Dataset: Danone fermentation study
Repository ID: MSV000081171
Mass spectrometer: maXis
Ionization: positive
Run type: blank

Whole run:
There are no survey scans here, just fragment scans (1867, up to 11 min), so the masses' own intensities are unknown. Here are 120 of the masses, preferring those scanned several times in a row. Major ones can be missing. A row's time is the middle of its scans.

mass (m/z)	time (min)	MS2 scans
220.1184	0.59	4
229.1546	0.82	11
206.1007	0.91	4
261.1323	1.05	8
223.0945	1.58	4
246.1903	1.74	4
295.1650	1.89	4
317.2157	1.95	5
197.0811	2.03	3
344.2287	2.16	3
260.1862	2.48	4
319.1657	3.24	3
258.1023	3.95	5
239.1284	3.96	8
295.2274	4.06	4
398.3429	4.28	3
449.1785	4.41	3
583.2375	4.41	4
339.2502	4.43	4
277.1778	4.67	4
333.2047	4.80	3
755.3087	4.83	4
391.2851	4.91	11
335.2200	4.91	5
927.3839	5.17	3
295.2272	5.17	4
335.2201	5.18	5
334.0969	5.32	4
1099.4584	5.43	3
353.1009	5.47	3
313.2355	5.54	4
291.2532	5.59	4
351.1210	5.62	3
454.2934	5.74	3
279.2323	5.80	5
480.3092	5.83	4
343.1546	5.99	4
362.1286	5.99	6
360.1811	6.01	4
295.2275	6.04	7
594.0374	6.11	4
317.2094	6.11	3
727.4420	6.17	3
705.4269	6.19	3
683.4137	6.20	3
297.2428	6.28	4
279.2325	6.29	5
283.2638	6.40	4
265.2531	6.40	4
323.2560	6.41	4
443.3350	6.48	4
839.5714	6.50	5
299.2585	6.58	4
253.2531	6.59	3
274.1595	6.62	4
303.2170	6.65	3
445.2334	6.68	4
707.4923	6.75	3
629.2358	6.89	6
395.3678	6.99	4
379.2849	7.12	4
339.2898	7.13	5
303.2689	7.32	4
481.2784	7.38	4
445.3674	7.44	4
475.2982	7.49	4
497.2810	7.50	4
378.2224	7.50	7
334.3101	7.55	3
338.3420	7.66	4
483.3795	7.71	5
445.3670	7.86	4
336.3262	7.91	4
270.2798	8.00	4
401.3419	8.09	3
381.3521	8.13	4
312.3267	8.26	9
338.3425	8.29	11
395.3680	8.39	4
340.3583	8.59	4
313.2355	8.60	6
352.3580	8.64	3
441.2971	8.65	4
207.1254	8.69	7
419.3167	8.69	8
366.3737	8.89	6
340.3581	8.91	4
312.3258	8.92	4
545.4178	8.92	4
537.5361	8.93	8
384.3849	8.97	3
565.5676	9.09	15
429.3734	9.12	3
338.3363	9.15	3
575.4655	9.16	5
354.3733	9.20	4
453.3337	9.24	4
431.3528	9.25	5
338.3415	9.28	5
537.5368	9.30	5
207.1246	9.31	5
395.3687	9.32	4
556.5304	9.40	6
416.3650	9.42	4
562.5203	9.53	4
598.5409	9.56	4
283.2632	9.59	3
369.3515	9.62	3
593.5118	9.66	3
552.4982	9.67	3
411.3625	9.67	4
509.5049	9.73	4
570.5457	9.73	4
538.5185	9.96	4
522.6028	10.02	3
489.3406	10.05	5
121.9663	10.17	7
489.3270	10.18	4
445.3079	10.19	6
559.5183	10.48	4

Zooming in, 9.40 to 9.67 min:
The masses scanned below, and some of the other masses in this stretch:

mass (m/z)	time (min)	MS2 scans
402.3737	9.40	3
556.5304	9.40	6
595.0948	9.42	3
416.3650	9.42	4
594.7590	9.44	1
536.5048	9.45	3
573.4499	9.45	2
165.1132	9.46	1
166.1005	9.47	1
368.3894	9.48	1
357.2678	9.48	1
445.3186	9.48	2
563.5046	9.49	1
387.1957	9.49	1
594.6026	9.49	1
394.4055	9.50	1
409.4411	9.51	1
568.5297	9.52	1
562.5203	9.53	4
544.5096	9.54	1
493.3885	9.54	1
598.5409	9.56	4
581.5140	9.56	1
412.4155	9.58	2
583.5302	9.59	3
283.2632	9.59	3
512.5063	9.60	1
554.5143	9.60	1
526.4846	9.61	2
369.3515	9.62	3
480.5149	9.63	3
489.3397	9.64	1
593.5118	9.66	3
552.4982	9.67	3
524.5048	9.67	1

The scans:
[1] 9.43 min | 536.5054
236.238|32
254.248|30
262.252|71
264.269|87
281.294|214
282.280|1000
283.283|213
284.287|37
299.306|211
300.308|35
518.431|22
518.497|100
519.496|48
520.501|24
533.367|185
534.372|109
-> C34H66NO3+; most likely C34H65NO3 as [M+H]+. No structure assigned.
Fragment ions: 518.497: C34H64NO2+; 282.280: C18H36NO+; 264.269: C18H34N+

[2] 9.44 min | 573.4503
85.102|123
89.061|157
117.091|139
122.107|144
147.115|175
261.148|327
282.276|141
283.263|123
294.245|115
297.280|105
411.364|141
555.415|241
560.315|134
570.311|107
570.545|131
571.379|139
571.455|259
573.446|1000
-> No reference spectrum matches. No confident formula. Low-mass fragments fit 89.061 C4H9O2+, 85.102 C6H13+. Commonly read as 89.061 (polyethylene glycol unit), though other structures fit.

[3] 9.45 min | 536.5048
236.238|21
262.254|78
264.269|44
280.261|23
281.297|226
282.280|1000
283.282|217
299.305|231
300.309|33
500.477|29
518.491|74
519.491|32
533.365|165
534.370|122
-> C34H66NO3+; most likely C34H65NO3 as [M+H]+. No structure assigned.
Fragment ions: 282.280: C18H36NO+; 264.269: C18H34N+; 262.254: C18H32N+

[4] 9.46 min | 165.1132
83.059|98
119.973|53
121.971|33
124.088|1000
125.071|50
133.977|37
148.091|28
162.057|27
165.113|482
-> Ion formula probably C8H13N4+. Another ion of the same compound would help confirm this.
Fragment ions: 165.113: C8H13N4+ (precursor); 124.088: C6H10N3+

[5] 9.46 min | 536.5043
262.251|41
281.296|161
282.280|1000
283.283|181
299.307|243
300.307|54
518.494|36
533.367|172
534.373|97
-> C34H66NO3+; most likely C34H65NO3 as [M+H]+. No structure assigned.
Fragment ions: 282.280: C18H36NO+

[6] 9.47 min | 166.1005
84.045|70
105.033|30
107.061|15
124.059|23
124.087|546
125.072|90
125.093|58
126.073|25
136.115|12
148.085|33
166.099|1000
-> C8H12N3O+; most likely C8H11N3O as [M+H]+. No structure assigned.
Fragment ions: 166.099: C8H12N3O+ (precursor); 125.072: C6H9N2O+; 124.087: C6H10N3+; 84.045: C4H6NO+
Structure candidates for C8H11N3O [M+H]+, most likely first: CC(=O)Nc1ccc(C)c(N)n1 (in silico), p=0.08; N-(2,4-diaminophenyl)acetamide, CC(=O)Nc1ccc(N)cc1N, p=0.08; CC(=O)Nc1nc(N)ccc1C (in silico), p=0.04; CC(=O)Nc1cc(C)cc(N)n1 (in silico), p=0.04; other, p=0.76

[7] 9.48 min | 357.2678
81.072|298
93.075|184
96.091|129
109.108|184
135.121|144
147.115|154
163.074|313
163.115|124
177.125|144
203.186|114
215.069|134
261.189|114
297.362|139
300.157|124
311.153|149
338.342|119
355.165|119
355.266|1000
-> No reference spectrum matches. No confident formula.

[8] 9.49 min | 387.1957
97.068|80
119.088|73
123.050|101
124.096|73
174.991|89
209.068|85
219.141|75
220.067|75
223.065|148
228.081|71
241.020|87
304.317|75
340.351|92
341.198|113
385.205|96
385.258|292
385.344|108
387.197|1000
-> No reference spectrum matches. No confident formula.

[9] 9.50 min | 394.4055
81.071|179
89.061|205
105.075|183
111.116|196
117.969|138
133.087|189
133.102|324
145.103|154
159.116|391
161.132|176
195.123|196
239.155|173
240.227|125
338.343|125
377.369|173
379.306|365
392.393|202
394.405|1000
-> Ion formula probably C26H52NO+. Another ion of the same compound would help confirm this.

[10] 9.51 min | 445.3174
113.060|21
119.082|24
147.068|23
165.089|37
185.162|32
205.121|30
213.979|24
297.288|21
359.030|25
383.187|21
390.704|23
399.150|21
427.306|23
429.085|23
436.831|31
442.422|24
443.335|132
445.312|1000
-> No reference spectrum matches. No confident formula. Low-mass fragments fit 119.082 C4H11N2O2+.

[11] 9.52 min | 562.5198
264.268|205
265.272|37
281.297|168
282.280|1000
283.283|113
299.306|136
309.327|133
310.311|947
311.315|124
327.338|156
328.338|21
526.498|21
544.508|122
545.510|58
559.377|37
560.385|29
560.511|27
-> Ion formula probably C36H68NO3+. Another ion of the same compound would help confirm this.
Fragment ions: 310.311: C20H40NO+; 282.280: C18H36NO+; 264.268: C18H34N+

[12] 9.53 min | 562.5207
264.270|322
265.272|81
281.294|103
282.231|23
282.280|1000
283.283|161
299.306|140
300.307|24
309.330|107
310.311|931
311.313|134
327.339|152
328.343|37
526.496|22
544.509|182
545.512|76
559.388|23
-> Fragments are those of a ceramide. Mass fits Cer 18:1;O2/18:2, C36H67NO3, as [M+H]+. Double-bond positions are not determined.
Fragment ions: 544.509: C36H66NO2+; 310.311: C20H40NO+; 282.280: C18H36NO+; 264.270: C18H34N+

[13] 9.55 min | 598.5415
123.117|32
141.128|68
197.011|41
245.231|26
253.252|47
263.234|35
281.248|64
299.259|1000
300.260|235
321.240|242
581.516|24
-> Ion formula probably C36H72NO5+.
Fragment ions: 299.259: C18H35O3+; 281.248: C18H33O2+; 141.128: C9H17O+

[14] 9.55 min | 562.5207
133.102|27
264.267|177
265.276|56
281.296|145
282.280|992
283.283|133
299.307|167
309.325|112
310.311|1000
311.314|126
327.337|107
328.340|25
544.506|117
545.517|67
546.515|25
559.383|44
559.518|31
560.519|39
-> Ion formula probably C36H68NO3+. Another ion of the same compound would help confirm this.
Fragment ions: 310.311: C20H40NO+; 282.280: C18H36NO+

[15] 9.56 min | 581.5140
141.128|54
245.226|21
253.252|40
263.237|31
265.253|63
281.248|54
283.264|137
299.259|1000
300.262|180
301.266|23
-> Ion formula probably C36H69O5+.
Fragment ions: 299.259: C18H35O3+; 283.264: C18H35O2+; 281.248: C18H33O2+; 265.253: C18H33O+; 141.128: C9H17O+

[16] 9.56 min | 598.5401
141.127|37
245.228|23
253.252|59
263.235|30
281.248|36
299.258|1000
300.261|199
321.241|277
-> Ion formula probably C36H72NO5+.
Fragment ions: 299.258: C18H35O3+

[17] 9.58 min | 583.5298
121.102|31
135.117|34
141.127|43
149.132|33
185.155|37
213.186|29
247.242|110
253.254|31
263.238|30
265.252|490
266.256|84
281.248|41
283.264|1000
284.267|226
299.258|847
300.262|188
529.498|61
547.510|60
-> C36H71O5+; most likely C36H70O5 as [M+H]+. No structure assigned.
Fragment ions: 547.510: C36H67O3+; 529.498: C36H65O2+; 299.258: C18H35O3+; 283.264: C18H35O2+; 281.248: C18H33O2+; 265.252: C18H33O+; 247.242: C18H31+
Structure candidates for C36H70O5 [M+H]+, most likely first: 12-(12-hydroxyoctadecanoyloxy)octadecanoic acid, CCCCCCC(O)CCCCCCCCCCC(=O)OC(CCCCCC)CCCCCCCCCCC(=O)O, p=0.13; 12-(7-hydroxyoctadecanoyloxy)octadecanoic acid, CCCCCCCCCCCC(O)CCCCCC(=O)OC(CCCCCC)CCCCCCCCCCC(=O)O, p=0.06; other, p=0.81

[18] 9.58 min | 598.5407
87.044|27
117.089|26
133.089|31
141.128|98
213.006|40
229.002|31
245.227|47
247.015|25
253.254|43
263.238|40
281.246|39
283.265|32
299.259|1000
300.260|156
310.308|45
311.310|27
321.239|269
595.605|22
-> Ion formula probably C36H72NO5+.
Fragment ions: 299.259: C18H35O3+; 253.254: C17H33O+; 245.227: C18H29+; 141.128: C9H17O+

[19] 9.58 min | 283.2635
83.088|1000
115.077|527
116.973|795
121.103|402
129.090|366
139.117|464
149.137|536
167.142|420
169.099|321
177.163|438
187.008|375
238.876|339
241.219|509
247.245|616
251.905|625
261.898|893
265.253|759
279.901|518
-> Ion formula probably C18H35O2+. Possibly formed in the source. Much of the strong signal is not assigned to this ion.

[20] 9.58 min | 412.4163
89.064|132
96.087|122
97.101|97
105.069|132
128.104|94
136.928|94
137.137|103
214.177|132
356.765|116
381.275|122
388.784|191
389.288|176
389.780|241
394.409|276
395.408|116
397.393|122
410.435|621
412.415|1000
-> Ion formula probably C26H54NO2+. This scan alone may not settle the call.

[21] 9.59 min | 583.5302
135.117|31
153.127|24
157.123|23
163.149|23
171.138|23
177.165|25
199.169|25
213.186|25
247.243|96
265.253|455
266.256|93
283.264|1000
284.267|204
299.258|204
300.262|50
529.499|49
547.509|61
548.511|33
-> The ion is C36H71O5+.
Fragment ions: 547.509: C36H67O3+; 529.499: C36H65O2+; 299.258: C18H35O3+; 283.264: C18H35O2+; 265.253: C18H33O+; 247.243: C18H31+

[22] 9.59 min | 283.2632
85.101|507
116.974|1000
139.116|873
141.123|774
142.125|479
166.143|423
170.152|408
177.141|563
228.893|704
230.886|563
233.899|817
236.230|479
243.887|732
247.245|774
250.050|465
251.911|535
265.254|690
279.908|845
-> Ion formula probably C18H35O2+. Possibly formed in the source. Much of the strong signal is not assigned to this ion.

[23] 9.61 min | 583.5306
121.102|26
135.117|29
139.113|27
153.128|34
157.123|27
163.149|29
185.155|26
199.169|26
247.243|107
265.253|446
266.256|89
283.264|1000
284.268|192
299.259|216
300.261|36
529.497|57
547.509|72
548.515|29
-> The ion is C36H71O5+.
Fragment ions: 547.509: C36H67O3+; 299.259: C18H35O3+; 283.264: C18H35O2+; 265.253: C18H33O+; 247.243: C18H31+

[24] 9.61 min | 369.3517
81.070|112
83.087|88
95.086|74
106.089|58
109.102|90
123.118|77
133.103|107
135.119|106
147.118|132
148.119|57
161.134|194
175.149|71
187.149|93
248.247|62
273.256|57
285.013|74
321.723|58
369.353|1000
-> Ion formula probably C27H45+.

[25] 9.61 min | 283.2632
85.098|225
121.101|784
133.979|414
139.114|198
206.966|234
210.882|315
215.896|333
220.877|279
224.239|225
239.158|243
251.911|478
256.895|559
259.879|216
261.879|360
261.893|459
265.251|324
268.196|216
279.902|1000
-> Ion formula probably C18H35O2+. Possibly formed in the source. Much of the strong signal is not assigned to this ion.

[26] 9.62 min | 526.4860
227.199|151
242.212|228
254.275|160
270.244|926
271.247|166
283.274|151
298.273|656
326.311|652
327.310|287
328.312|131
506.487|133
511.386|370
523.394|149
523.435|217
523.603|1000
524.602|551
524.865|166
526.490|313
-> Ion formula probably C32H64NO4+. This scan alone may not settle the call. Much of the strong signal is not assigned to this ion.

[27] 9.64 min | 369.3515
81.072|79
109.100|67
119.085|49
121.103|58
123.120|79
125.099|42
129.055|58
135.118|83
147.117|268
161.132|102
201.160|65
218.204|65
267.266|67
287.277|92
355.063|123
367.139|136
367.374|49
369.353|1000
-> Ion formula probably C27H45+.

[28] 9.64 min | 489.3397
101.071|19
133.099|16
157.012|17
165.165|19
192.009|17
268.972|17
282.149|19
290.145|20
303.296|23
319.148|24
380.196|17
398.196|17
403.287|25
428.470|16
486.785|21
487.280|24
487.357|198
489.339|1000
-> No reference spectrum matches. No confident formula. Low-mass fragments fit 165.165 C12H21+, 101.071 C4H9N2O+.

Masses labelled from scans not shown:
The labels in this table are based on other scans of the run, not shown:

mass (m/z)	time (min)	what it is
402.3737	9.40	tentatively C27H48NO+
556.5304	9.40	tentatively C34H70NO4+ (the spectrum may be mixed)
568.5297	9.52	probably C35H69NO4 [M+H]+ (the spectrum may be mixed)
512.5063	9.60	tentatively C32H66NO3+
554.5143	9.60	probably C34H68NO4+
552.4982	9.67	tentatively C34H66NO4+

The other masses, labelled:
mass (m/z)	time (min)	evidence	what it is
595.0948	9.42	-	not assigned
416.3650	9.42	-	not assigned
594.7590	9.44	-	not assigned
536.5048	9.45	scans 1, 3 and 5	probably C34H65NO3 [M+H]+
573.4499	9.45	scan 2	not assigned
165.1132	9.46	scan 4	tentatively C8H13N4+
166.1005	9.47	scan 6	probably C8H11N3O [M+H]+
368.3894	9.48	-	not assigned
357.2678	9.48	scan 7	not assigned
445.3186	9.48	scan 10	not assigned
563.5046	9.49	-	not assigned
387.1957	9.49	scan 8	not assigned
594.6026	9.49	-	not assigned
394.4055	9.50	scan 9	tentatively C26H52NO+
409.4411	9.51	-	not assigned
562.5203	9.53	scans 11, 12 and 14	Cer 18:1;O2/18:2, C36H67NO3 [M+H]+
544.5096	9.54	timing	probably [M+H-H2O]+ of the molecule that gives 562.5203 (Cer 18:1;O2/18:2)
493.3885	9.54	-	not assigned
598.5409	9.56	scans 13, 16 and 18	tentatively C36H72NO5+
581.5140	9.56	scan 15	tentatively C36H69O5+
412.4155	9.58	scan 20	tentatively C26H54NO2+
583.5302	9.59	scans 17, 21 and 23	probably C36H70O5 [M+H]+
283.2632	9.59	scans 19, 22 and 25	tentatively C18H35O2+ (the spectrum may be mixed)
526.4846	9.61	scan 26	tentatively C32H64NO4+ (the spectrum may be mixed)
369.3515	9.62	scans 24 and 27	tentatively C27H45+
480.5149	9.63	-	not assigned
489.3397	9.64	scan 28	not assigned
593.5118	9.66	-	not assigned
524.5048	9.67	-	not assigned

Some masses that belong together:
- At 9.53 min, 2 masses probably come from one molecule, Cer 18:1;O2/18:2 (C36H67NO3): 562.5203 [M+H]+ and 544.5096 [M+H-H2O]+.